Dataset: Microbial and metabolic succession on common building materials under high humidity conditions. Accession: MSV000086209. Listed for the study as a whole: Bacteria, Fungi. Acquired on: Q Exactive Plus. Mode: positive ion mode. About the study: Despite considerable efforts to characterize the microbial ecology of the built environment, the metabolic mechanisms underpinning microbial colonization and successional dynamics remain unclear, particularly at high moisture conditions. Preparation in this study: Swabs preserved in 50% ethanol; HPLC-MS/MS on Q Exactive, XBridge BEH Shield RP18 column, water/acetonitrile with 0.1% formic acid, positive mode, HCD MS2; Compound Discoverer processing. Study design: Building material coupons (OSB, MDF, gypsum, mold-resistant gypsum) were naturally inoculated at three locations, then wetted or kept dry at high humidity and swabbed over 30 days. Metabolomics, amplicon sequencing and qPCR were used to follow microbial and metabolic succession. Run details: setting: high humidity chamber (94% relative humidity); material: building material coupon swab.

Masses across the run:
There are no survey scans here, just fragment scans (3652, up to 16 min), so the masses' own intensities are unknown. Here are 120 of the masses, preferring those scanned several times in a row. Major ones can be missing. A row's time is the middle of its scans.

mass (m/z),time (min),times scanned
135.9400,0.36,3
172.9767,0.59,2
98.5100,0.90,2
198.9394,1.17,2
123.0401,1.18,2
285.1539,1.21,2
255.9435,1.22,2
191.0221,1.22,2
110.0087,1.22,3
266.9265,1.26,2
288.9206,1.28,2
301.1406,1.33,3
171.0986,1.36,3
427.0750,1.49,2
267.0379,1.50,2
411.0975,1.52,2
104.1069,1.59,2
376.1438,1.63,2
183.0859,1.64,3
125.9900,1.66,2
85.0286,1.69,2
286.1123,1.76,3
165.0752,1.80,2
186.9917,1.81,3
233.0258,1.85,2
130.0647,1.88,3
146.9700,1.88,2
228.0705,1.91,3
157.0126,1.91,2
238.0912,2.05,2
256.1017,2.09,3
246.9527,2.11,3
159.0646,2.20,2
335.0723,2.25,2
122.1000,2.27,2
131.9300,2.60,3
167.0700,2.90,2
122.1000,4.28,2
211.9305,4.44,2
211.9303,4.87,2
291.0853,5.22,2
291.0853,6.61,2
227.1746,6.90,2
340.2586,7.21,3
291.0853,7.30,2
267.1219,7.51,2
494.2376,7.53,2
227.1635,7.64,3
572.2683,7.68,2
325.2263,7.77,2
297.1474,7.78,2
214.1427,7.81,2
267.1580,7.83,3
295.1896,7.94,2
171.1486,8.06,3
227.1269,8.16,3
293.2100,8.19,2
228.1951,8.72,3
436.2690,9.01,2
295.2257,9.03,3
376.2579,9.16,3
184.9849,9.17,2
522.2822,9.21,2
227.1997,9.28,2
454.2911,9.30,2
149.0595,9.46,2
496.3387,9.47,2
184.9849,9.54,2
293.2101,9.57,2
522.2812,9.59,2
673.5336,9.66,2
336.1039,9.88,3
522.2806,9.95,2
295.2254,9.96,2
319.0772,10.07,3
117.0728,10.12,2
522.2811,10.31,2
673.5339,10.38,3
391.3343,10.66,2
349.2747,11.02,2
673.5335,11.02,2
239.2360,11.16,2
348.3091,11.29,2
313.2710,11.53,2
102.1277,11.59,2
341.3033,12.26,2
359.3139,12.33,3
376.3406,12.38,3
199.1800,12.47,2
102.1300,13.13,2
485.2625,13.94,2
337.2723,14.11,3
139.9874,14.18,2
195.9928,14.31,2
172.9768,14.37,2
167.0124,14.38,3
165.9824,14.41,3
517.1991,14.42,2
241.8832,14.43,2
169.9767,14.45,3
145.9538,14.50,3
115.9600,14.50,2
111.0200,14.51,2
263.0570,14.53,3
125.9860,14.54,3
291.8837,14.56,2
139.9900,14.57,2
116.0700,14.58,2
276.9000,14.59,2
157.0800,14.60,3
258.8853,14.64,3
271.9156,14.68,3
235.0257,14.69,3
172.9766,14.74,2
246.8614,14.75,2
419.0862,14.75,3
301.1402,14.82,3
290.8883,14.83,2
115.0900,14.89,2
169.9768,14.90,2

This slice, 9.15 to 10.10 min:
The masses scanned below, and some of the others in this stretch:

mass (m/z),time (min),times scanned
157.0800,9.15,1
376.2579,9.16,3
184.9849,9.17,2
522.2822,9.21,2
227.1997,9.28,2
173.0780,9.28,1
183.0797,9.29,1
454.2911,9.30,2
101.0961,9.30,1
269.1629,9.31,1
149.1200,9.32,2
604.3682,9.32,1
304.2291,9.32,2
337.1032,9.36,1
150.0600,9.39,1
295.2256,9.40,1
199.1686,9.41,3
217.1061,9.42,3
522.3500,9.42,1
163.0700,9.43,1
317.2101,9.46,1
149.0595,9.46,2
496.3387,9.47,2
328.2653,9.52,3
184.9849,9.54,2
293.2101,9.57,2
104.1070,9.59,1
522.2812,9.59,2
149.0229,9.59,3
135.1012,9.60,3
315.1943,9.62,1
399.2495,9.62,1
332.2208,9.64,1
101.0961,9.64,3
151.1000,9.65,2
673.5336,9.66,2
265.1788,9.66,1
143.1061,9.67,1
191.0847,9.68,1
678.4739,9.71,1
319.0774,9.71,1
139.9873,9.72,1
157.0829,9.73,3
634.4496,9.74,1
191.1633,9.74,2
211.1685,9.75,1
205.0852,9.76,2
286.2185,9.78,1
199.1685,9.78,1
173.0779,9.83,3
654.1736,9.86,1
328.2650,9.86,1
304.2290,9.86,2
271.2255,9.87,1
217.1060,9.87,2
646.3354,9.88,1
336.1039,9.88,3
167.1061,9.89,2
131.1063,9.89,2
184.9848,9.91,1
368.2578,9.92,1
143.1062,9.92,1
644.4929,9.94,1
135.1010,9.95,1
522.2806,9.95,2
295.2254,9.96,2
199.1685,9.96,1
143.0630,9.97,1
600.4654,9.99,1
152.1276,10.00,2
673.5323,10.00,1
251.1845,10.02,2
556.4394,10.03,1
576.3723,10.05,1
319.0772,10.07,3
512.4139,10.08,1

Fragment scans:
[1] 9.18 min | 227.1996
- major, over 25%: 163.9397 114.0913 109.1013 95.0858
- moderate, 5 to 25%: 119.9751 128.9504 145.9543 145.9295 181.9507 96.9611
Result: Tentative composition C14H27O2+. Much of the strong signal is not assigned to this ion.

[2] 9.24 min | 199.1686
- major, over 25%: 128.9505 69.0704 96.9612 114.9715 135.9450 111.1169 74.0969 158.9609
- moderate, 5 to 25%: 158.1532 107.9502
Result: Ion C12H23O2+, likely [M+H]+ of C12H22O2; structure open. Much of the strong signal is not assigned to this ion.

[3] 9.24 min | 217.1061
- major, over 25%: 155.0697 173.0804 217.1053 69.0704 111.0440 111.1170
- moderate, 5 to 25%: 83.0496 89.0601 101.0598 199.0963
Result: [M+H]+ of C10H16O5; best candidate, uncertain: Lactone G (AA-DEG), O=C1CCCCC(=O)OCCOCCO1. (p = 0.67).
Possible structures (probability): Lactone G (AA-DEG), O=C1CCCCC(=O)OCCOCCO1 as [M+H]+ (0.67); bis(2-hydroxyethyl) hexanedioate, O=C(CCCCC(=O)OCCO)OCCO as [M+H-H2O]+ (0.07); 6-[2-(2-hydroxyethoxy)ethoxy]-6-oxohexanoic acid, O=C(O)CCCCC(=O)OCCOCCO as [M+H-H2O]+ (0.06); none of these (0.20)
Fragment ions: 69.0704 C5H9+; 83.0496 C5H7O+; 89.0601 C4H9O2+; 101.0598 C5H9O2+; 111.0440 C6H7O2+; 111.1170 C8H15+; 155.0697 C8H11O3+ (C2H6O2 lost); 173.0804 C8H13O4+ (C2H4O lost); 199.0963 C10H15O4+ (H2O lost); 217.1053 C10H17O5+ (precursor)

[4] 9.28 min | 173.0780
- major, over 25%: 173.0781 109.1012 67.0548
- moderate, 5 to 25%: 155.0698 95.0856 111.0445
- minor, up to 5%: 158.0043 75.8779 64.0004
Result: Tentative composition C6H14NaO4+. A better scan would help confirm this.

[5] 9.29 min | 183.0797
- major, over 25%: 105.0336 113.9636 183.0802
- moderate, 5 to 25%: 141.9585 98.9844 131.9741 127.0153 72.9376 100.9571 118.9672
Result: Likely Benzophenone, O=C(c1ccccc1)c1ccccc1 (C13H10O, [M+H]+).

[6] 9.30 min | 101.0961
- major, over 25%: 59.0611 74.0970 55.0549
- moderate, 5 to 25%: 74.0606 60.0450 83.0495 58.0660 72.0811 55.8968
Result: Ion C6H13O+, likely [M+H]+ of C6H12O; structure open. Much of the strong signal is not assigned to this ion.

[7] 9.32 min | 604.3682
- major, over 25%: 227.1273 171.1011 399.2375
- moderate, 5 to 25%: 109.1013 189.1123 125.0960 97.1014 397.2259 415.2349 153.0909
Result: Tentative composition C30H54NO11+.
Fragment ions: 97.1014 C7H13+; 109.1013 C8H13+; 125.0960 C8H13O+; 153.0909 C9H13O2+; 171.1011 C9H15O3+; 189.1123 C9H17O4+; 227.1273 C12H19O4+; 399.2375 C21H35O7+; 415.2349 C21H35O8+

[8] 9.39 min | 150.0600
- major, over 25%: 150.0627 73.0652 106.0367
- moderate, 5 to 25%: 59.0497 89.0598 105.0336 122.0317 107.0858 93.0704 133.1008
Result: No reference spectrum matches. No formula scored well. Small ions: 89.0598 C4H9O2+, 73.0652 C4H9O+, 59.0497 C3H7O+. Often a marker: 89.0598 (polyethylene glycol unit); isomers are possible.

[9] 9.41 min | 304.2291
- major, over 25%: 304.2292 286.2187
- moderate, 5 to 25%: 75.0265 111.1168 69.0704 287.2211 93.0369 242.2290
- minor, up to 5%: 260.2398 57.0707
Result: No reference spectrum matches. Candidate ion formulas, none certain: C16H34NO2S+, score 0.55. Top candidate: [M+H]+ of C16H33NO2S. If C16H34NO2S+: peaks explained: 286.2187 C16H32NOS+, 260.2398 C15H34NS+, 111.1168 C8H15+, 93.0369 C3H9OS+, 75.0265 C3H7S+, 69.0704 C5H9+. Mass differences fit H2O to 286.2187.

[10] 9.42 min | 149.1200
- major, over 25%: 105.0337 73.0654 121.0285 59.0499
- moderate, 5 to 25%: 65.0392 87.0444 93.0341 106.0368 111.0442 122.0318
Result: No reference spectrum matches. No formula scored well.

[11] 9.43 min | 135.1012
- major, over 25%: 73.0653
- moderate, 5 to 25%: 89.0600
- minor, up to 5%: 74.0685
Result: Likely 2-(2-Ethoxyethoxy)ethanol, CCOCCOCCO (C6H14O3, [M+H]+). (p = 0.80). Likely class: Organooxygen compounds.
Possible structures for C6H14O3 [M+H]+ (probability): 2-(2-Ethoxyethoxy)ethanol, CCOCCOCCO (0.80); none of these (0.20)
Fragment ions: 73.0653 C4H9O+ from *CCOCC; 89.0600 C4H9O2+ (C2H6O lost)

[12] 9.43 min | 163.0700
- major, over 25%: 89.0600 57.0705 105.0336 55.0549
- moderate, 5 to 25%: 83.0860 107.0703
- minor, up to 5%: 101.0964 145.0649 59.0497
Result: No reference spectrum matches. No formula scored well. Small ions: 107.0703 C4H11O3+, 89.0600 C4H9O2+. Often a marker: 89.0600 (polyethylene glycol unit); isomers are possible.

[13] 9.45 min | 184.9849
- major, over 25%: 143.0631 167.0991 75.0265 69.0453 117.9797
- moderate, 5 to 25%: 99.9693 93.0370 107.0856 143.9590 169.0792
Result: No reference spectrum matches. No formula scored well.

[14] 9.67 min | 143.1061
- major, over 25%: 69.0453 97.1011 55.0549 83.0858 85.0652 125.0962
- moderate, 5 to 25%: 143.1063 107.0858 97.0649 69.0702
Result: Ion C8H15O2+, likely [M+H]+ of C8H14O2; structure open. (p = 0.96).
Possible structures for C8H14O2 [M+H]+ (probability): CCCC1CCCC(=O)O1 (0.15); Cyclohexyl acetate, CC(=O)OC1CCCCC1 (0.07); hex-2-enyl acetate, CCCC=CCOC(C)=O (0.03); none of these (0.75)
Fragment ions: 55.0549 C4H7+ (C4H8O2 lost); 69.0702 C5H9+ (C3H6O2 lost); 83.0858 C6H11+ (C2H4O2 lost); 85.0652 C5H9O+ (C3H6O lost); 97.0649 C6H9O+ (C2H6O lost); 97.1011 C7H13+ (CH2O2 lost); 107.0858 C8H11+ (2 H2O lost); 125.0962 C8H13O+ (H2O lost); 143.1063 C8H15O2+ (precursor)

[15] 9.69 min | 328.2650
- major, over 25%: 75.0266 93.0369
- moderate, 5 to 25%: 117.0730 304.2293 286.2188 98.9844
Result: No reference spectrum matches. Candidate ion formulas, none certain: C19H38NOS+, score 0.20. Mass differences fit C3H6 to 286.2188.

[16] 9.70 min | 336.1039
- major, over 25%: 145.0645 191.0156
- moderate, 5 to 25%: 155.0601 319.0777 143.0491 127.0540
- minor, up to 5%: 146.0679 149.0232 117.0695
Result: Tentative composition C20H18NO2S+. (p = 0.61).
Possible structures for C20H14O2S [M+NH4]+ (probability): 1-naphthalen-1-ylsulfonylnaphthalene, O=S(=O)(c1cccc2ccccc12)c1cccc2ccccc12 (0.21); 2-naphthalen-2-ylsulfonylnaphthalene, O=S(=O)(c1ccc2ccccc2c1)c1ccc2ccccc2c1 (0.11); 2-naphthalen-1-ylsulfonylnaphthalene, O=S(=O)(c1ccc2ccccc2c1)c1cccc2ccccc12 (0.06); none of these (0.62)
Fragment ions: 127.0540 C10H7+; 143.0491 C10H7O+; 145.0645 C10H9O+; 191.0156 C10H7O2S+; 319.0777 C20H15O2S+ (NH3 lost)

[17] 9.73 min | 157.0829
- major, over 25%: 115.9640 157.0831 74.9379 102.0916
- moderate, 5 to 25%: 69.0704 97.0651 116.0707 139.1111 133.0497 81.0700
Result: The ion is C6H14NaO3+. This ion alone may not settle the call. Much of the strong signal is not assigned to this ion.

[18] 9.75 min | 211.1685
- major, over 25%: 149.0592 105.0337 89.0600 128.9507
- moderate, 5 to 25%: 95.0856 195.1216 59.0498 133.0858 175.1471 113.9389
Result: Ion C13H23O2+, likely [M+H]+ of C13H22O2; structure open. Much of the strong signal is not assigned to this ion.

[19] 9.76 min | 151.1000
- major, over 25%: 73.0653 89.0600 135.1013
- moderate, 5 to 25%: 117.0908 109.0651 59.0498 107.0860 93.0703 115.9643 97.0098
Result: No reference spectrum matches. No formula scored well. Small ions: 109.0651 C7H9O+, 107.0860 C8H11+, 93.0703 C7H9+.

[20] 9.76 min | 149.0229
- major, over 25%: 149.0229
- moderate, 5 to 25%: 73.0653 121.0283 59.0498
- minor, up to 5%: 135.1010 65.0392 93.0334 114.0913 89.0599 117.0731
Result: The ion is C8H5O3+.

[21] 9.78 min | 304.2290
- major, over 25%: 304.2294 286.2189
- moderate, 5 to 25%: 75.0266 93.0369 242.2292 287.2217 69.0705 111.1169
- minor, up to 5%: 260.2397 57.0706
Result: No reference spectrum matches. Candidate ion formulas, none certain: C16H34NO2S+, score 0.53. Top candidate: [M+H]+ of C16H33NO2S. If C16H34NO2S+: fragment formulas: 286.2189 C16H32NOS+, 260.2397 C15H34NS+, 111.1169 C8H15+, 93.0369 C3H9OS+, 75.0266 C3H7S+, 69.0705 C5H9+. Mass differences fit H2O to 286.2189.

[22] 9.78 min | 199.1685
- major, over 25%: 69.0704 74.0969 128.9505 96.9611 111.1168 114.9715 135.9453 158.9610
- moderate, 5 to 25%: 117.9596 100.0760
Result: Ion C12H23O2+, likely [M+H]+ of C12H22O2; structure open. Much of the strong signal is not assigned to this ion.

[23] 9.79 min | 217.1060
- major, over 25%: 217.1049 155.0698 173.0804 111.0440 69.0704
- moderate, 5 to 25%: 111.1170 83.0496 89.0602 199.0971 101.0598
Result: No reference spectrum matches. Candidate ion formulas, none certain: C10H17O5+, score 0.81. Top candidate: [M+H]+ of C10H16O5. If C10H17O5+: fragment formulas: 199.0971 C10H15O4+, 173.0804 C8H13O4+, 155.0698 C8H11O3+, 111.1170 C8H15+, 111.0440 C6H7O2+, 101.0598 C5H9O2+, 89.0602 C4H9O2+, 83.0496 C5H7O+, 69.0704 C5H9+.

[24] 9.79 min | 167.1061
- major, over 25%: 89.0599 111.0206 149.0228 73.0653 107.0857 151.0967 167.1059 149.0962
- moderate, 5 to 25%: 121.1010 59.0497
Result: The ion is C10H15O2+. (p = 1.00).
Fragment ions: 59.0497 C3H7O+; 73.0653 C4H9O+ (C6H6O lost); 107.0857 C8H11+ (C2H4O2 lost); 121.1010 C9H13+ (CH2O2 lost); 149.0962 C10H13O+ (H2O lost); 167.1059 C10H15O2+ (precursor)

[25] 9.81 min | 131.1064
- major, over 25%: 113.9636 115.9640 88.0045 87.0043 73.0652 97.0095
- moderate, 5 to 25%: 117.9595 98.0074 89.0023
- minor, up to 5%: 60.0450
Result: Ion C7H15O2+, likely [M+H]+ of C7H14O2; structure open. Much of the strong signal is not assigned to this ion.

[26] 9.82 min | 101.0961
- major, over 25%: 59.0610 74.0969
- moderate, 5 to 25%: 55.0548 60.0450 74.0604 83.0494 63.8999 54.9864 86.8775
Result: Tentative composition C6H13O+. Much of the strong signal is not assigned to this ion.

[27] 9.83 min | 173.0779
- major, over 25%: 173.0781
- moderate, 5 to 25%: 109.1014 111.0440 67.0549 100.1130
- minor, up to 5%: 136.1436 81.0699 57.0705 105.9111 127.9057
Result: Tentative composition C6H14NaO4+.

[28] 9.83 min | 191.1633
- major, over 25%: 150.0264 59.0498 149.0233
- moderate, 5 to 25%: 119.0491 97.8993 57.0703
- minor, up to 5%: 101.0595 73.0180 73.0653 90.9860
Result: Tentative composition C10H23O3+. Much of the strong signal is not assigned to this ion.

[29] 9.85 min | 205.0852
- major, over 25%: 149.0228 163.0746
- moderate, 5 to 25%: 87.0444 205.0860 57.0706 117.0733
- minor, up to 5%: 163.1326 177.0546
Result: [M+H-H2O]+ of C12H14O4; best candidate, uncertain: Monobutyl phthalate, CCCCOC(=O)c1ccccc1C(=O)O. A better scan would help confirm this. (p = 0.61).
Possible structures for C12H14O4 [M+H-H2O]+ (probability): Monobutyl phthalate, CCCCOC(=O)c1ccccc1C(=O)O (0.61); none of these (0.39)
Fragment ions: 57.0706 C4H9+; 87.0444 C4H7O2+; 149.0228 C8H5O3+ (C4H8 lost); 163.0746 C10H11O2+ (C2H2O lost); 205.0860 C12H13O3+ (precursor)

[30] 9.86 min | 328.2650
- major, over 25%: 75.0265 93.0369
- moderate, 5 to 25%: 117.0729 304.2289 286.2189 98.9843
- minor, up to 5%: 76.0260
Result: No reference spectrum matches. Candidate ion formulas, none certain: C19H38NOS+, score 0.21. Mass differences fit C3H6 to 286.2189.

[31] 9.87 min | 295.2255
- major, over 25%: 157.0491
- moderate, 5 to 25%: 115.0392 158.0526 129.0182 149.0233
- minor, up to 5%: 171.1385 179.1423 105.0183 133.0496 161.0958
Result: The ion is C18H31O3+. A better scan would help confirm this. Much of the strong signal is not assigned to this ion.

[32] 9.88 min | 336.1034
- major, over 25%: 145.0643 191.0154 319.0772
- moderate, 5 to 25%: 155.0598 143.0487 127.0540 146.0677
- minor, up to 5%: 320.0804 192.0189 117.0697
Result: Tentative composition C20H18NO2S+. (p = 0.61).
Possible structures for C20H14O2S [M+NH4]+ (probability): 1-naphthalen-1-ylsulfonylnaphthalene, O=S(=O)(c1cccc2ccccc12)c1cccc2ccccc12 (0.21); 2-naphthalen-2-ylsulfonylnaphthalene, O=S(=O)(c1ccc2ccccc2c1)c1ccc2ccccc2c1 (0.11); 2-naphthalen-1-ylsulfonylnaphthalene, O=S(=O)(c1ccc2ccccc2c1)c1cccc2ccccc12 (0.06); none of these (0.62)
Fragment ions: 127.0540 C10H7+; 143.0487 C10H7O+; 145.0643 C10H9O+; 191.0154 C10H7O2S+; 319.0772 C20H15O2S+ (NH3 lost)

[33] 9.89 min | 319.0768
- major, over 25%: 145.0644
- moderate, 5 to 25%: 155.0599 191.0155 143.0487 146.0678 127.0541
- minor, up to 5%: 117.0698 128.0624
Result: Ion C20H15O2S+, likely [M+H]+ of C20H14O2S; structure open. (p = 0.95). Likely class: Naphthalenes.
Possible structures for C20H14O2S [M+H]+ (probability): 2-naphthalen-2-ylsulfonylnaphthalene, O=S(=O)(c1ccc2ccccc2c1)c1ccc2ccccc2c1 (0.18); 1-naphthalen-1-ylsulfonylnaphthalene, O=S(=O)(c1cccc2ccccc12)c1cccc2ccccc12 (0.15); 2-naphthalen-1-ylsulfonylnaphthalene, O=S(=O)(c1ccc2ccccc2c1)c1cccc2ccccc12 (0.10); none of these (0.57)
Fragment ions: 127.0541 C10H7+; 143.0487 C10H7O+; 145.0644 C10H9O+; 191.0155 C10H7O2S+

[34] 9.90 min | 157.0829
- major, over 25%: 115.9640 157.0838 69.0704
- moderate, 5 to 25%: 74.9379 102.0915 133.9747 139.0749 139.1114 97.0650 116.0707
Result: The ion is C6H14NaO3+. This ion alone may not settle the call. Much of the strong signal is not assigned to this ion.

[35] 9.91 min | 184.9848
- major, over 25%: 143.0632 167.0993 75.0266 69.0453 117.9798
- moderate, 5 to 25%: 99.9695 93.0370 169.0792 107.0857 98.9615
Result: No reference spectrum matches. No formula scored well.

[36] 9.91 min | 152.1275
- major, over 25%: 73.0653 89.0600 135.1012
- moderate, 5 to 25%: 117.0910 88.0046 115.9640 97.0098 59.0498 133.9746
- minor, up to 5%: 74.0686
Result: [M+NH4]+ of C6H14O3; best candidate, uncertain: 2-(2-Ethoxyethoxy)ethanol, CCOCCOCCO. (p = 0.65). Likely class: Organooxygen compounds.
Possible structures for C6H14O3 [M+NH4]+ (probability): 2-(2-Ethoxyethoxy)ethanol, CCOCCOCCO (0.65); none of these (0.35)
Fragment ions: 59.0498 C3H7O+; 73.0653 C4H9O+; 89.0600 C4H9O2+; 117.0910 C6H13O2+ (H2O + NH3 lost); 135.1012 C6H15O3+ (NH3 lost)

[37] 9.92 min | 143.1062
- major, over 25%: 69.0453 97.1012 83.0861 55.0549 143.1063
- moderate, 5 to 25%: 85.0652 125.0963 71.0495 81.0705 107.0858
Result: Ion C8H15O2+, likely [M+H]+ of C8H14O2; structure open. (p = 0.94).
Possible structures for C8H14O2 [M+H]+ (probability): CCCC1CCCC(=O)O1 (0.14); Cyclohexyl acetate, CC(=O)OC1CCCCC1 (0.07); hex-2-enyl acetate, CCCC=CCOC(C)=O (0.03); none of these (0.76)
Fragment ions: 55.0549 C4H7+ (C4H8O2 lost); 81.0705 C6H9+ (C2H6O2 lost); 83.0861 C6H11+ (C2H4O2 lost); 85.0652 C5H9O+ (C3H6O lost); 97.1012 C7H13+ (CH2O2 lost); 107.0858 C8H11+ (2 H2O lost); 125.0963 C8H13O+ (H2O lost); 143.1063 C8H15O2+ (precursor)

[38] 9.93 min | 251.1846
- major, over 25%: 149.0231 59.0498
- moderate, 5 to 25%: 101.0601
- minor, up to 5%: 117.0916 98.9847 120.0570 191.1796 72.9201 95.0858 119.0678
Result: Tentative composition C12H27O5+. This spectrum alone may not be enough to confirm it. Much of the strong signal is not assigned to this ion.

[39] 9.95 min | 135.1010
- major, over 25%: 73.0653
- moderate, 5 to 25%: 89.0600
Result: Likely 2-(2-Ethoxyethoxy)ethanol, CCOCCOCCO (C6H14O3, [M+H]+). (p = 0.80). Likely class: Organooxygen compounds.
Possible structures for C6H14O3 [M+H]+ (probability): 2-(2-Ethoxyethoxy)ethanol, CCOCCOCCO (0.80); none of these (0.20)
Fragment ions: 73.0653 C4H9O+ from *CCOCC; 89.0600 C4H9O2+ (C2H6O lost)

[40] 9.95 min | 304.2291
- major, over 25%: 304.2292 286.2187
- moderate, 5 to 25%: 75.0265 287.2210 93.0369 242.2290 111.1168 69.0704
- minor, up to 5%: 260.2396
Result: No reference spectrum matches. Candidate ion formulas, none certain: C16H34NO2S+, score 0.46. Mass differences fit H2O to 286.2187. Small ions: 111.1168 C8H15+, 69.0704 C5H9+.

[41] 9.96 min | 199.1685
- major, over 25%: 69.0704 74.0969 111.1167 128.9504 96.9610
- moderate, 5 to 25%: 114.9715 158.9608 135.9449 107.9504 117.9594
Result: The ion is C12H23O2+. Much of the strong signal is not assigned to this ion.

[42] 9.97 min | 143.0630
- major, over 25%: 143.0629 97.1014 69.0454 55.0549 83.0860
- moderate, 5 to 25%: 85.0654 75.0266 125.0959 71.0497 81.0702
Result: Tentative composition C6H11N2S+. This spectrum alone may not be enough to confirm it. (p = 0.73).
Possible structures for C6H10N2S [M+H]+ (probability): 3-imidazol-1-ylpropane-1-thiol, SCCCn1ccnc1 (0.26); none of these (0.74)
Fragment ions: 55.0549 C4H7+ (C2H4N2S lost); 69.0454 C3H5N2+ (C3H6S lost); 75.0266 C3H7S+ (C3H4N2 lost); 81.0702 C6H9+ (H2N2S lost); 83.0860 C6H11+ (N2S lost); 143.0629 C6H11N2S+ (precursor)

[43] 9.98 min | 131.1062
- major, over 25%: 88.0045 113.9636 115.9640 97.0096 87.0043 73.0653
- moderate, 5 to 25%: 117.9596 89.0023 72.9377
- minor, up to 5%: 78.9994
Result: Ion C7H15O2+, likely [M+H]+ of C7H14O2; structure open. Much of the strong signal is not assigned to this ion.

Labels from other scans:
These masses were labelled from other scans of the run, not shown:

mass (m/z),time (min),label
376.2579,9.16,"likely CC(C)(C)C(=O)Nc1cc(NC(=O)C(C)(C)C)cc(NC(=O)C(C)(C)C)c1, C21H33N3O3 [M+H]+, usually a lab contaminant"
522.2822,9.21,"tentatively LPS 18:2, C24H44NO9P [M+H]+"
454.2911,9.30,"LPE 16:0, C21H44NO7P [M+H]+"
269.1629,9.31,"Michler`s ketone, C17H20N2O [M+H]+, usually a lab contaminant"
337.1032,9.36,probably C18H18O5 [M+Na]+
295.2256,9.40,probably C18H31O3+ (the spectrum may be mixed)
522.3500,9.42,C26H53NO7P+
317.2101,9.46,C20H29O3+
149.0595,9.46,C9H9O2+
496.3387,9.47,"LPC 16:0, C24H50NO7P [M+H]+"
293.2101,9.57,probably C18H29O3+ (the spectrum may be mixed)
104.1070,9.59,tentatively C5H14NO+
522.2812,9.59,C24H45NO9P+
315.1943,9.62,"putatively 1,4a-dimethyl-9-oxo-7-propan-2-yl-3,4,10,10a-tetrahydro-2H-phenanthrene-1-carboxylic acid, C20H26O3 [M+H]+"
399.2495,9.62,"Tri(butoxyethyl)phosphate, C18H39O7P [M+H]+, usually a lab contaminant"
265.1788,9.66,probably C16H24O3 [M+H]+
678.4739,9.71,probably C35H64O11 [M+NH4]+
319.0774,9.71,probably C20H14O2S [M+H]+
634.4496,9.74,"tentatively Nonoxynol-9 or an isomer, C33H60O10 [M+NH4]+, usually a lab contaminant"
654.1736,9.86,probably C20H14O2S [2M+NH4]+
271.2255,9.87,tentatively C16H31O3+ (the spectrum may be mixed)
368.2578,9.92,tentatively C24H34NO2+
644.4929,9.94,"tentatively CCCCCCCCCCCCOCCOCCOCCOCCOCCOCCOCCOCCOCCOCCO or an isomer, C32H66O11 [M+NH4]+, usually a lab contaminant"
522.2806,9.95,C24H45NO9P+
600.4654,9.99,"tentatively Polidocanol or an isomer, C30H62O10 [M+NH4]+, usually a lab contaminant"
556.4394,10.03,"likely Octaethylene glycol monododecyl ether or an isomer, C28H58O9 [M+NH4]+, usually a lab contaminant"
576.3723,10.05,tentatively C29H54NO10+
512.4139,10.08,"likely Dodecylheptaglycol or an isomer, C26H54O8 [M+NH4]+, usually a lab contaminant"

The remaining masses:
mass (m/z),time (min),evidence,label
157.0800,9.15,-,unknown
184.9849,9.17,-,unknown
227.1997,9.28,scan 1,tentatively C14H27O2+ (the spectrum may be mixed)
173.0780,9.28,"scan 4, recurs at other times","tentatively C6H14NaO4+ (perhaps background, or a peak's tail)"
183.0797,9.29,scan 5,"likely Benzophenone, C13H10O [M+H]+, usually a lab contaminant"
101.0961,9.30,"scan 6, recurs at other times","probably C6H12O [M+H]+ (the spectrum may be mixed) (perhaps background, or a peak's tail)"
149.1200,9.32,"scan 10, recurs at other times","unknown (perhaps background, or a peak's tail)"
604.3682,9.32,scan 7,tentatively C30H54NO11+
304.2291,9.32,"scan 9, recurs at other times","unknown (perhaps background, or a peak's tail)"
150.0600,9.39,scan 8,unknown
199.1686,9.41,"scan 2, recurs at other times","probably C12H22O2 [M+H]+ (the spectrum may be mixed) (perhaps background, or a peak's tail)"
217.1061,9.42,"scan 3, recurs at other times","tentatively Lactone G (AA-DEG), C10H16O5 [M+H]+, usually a lab contaminant (perhaps background, or a peak's tail)"
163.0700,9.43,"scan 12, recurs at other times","unknown (perhaps background, or a peak's tail)"
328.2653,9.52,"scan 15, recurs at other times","unknown (perhaps background, or a peak's tail)"
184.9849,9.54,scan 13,unknown
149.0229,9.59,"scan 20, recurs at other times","probably C8H5O3+ (perhaps background, or a peak's tail)"
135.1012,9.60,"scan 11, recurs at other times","likely 2-(2-Ethoxyethoxy)ethanol, C6H14O3 [M+H]+, usually a lab contaminant (perhaps background, or a peak's tail)"
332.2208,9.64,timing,probably [M+NH4]+ of the molecule that gives 315.1943 (C20H26O3)
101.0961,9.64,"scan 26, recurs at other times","tentatively C6H13O+ (the spectrum may be mixed) (perhaps background, or a peak's tail)"
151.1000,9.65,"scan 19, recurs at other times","unknown (perhaps background, or a peak's tail)"
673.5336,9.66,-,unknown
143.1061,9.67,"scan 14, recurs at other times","probably C8H14O2 [M+H]+ (perhaps background, or a peak's tail)"
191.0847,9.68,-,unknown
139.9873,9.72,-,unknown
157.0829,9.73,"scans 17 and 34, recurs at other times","probably C6H14NaO3+ (the spectrum may be mixed) (perhaps background, or a peak's tail)"
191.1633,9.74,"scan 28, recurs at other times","tentatively C10H23O3+ (the spectrum may be mixed) (perhaps background, or a peak's tail)"
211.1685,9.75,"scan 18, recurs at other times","probably C13H22O2 [M+H]+ (the spectrum may be mixed) (perhaps background, or a peak's tail)"
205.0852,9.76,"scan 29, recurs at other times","tentatively Monobutyl phthalate, C12H14O4 [M+H-H2O]+, usually a lab contaminant (perhaps background, or a peak's tail)"
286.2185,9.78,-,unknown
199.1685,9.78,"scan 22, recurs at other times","probably C12H22O2 [M+H]+ (the spectrum may be mixed) (perhaps background, or a peak's tail)"
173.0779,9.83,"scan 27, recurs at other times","tentatively C6H14NaO4+ (perhaps background, or a peak's tail)"
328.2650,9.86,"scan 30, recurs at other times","unknown (perhaps background, or a peak's tail)"
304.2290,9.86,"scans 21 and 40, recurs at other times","unknown (perhaps background, or a peak's tail)"
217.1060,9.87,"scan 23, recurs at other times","unknown (perhaps background, or a peak's tail)"
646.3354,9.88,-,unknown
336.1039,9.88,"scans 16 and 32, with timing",probably [M+NH4]+ of the molecule that gives 654.1736 (C20H14O2S)
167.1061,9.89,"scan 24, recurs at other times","C10H15O2+ (perhaps background, or a peak's tail)"
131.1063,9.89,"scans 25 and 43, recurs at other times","probably C7H14O2 [M+H]+ (the spectrum may be mixed) (perhaps background, or a peak's tail)"
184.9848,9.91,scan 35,unknown
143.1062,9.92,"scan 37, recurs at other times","probably C8H14O2 [M+H]+ (perhaps background, or a peak's tail)"
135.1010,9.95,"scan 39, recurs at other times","likely 2-(2-Ethoxyethoxy)ethanol, C6H14O3 [M+H]+, usually a lab contaminant (perhaps background, or a peak's tail)"
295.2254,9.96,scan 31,probably C18H31O3+ (the spectrum may be mixed)
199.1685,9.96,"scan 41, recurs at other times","probably C12H23O2+ (the spectrum may be mixed) (perhaps background, or a peak's tail)"
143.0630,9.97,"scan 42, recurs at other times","tentatively C6H11N2S+ (perhaps background, or a peak's tail)"
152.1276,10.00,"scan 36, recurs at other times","tentatively 2-(2-Ethoxyethoxy)ethanol, C6H14O3 [M+NH4]+, usually a lab contaminant (perhaps background, or a peak's tail)"
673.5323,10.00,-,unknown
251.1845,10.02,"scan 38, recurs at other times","tentatively C12H27O5+ (the spectrum may be mixed) (perhaps background, or a peak's tail)"
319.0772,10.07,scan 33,probably C20H14O2S [M+H]+

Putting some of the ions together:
- At 9.62 min, 2 masses probably come from one molecule, putatively 1,4a-dimethyl-9-oxo-7-propan-2-yl-3,4,10,10a-tetrahydro-2H-phenanthrene-1-carboxylic acid (C20H26O3): 315.1943 [M+H]+ and 332.2208 [M+NH4]+.
- At 9.86 min, 2 masses probably come from one molecule, C20H14O2S: 654.1736 [2M+NH4]+ and 336.1039 [M+NH4]+.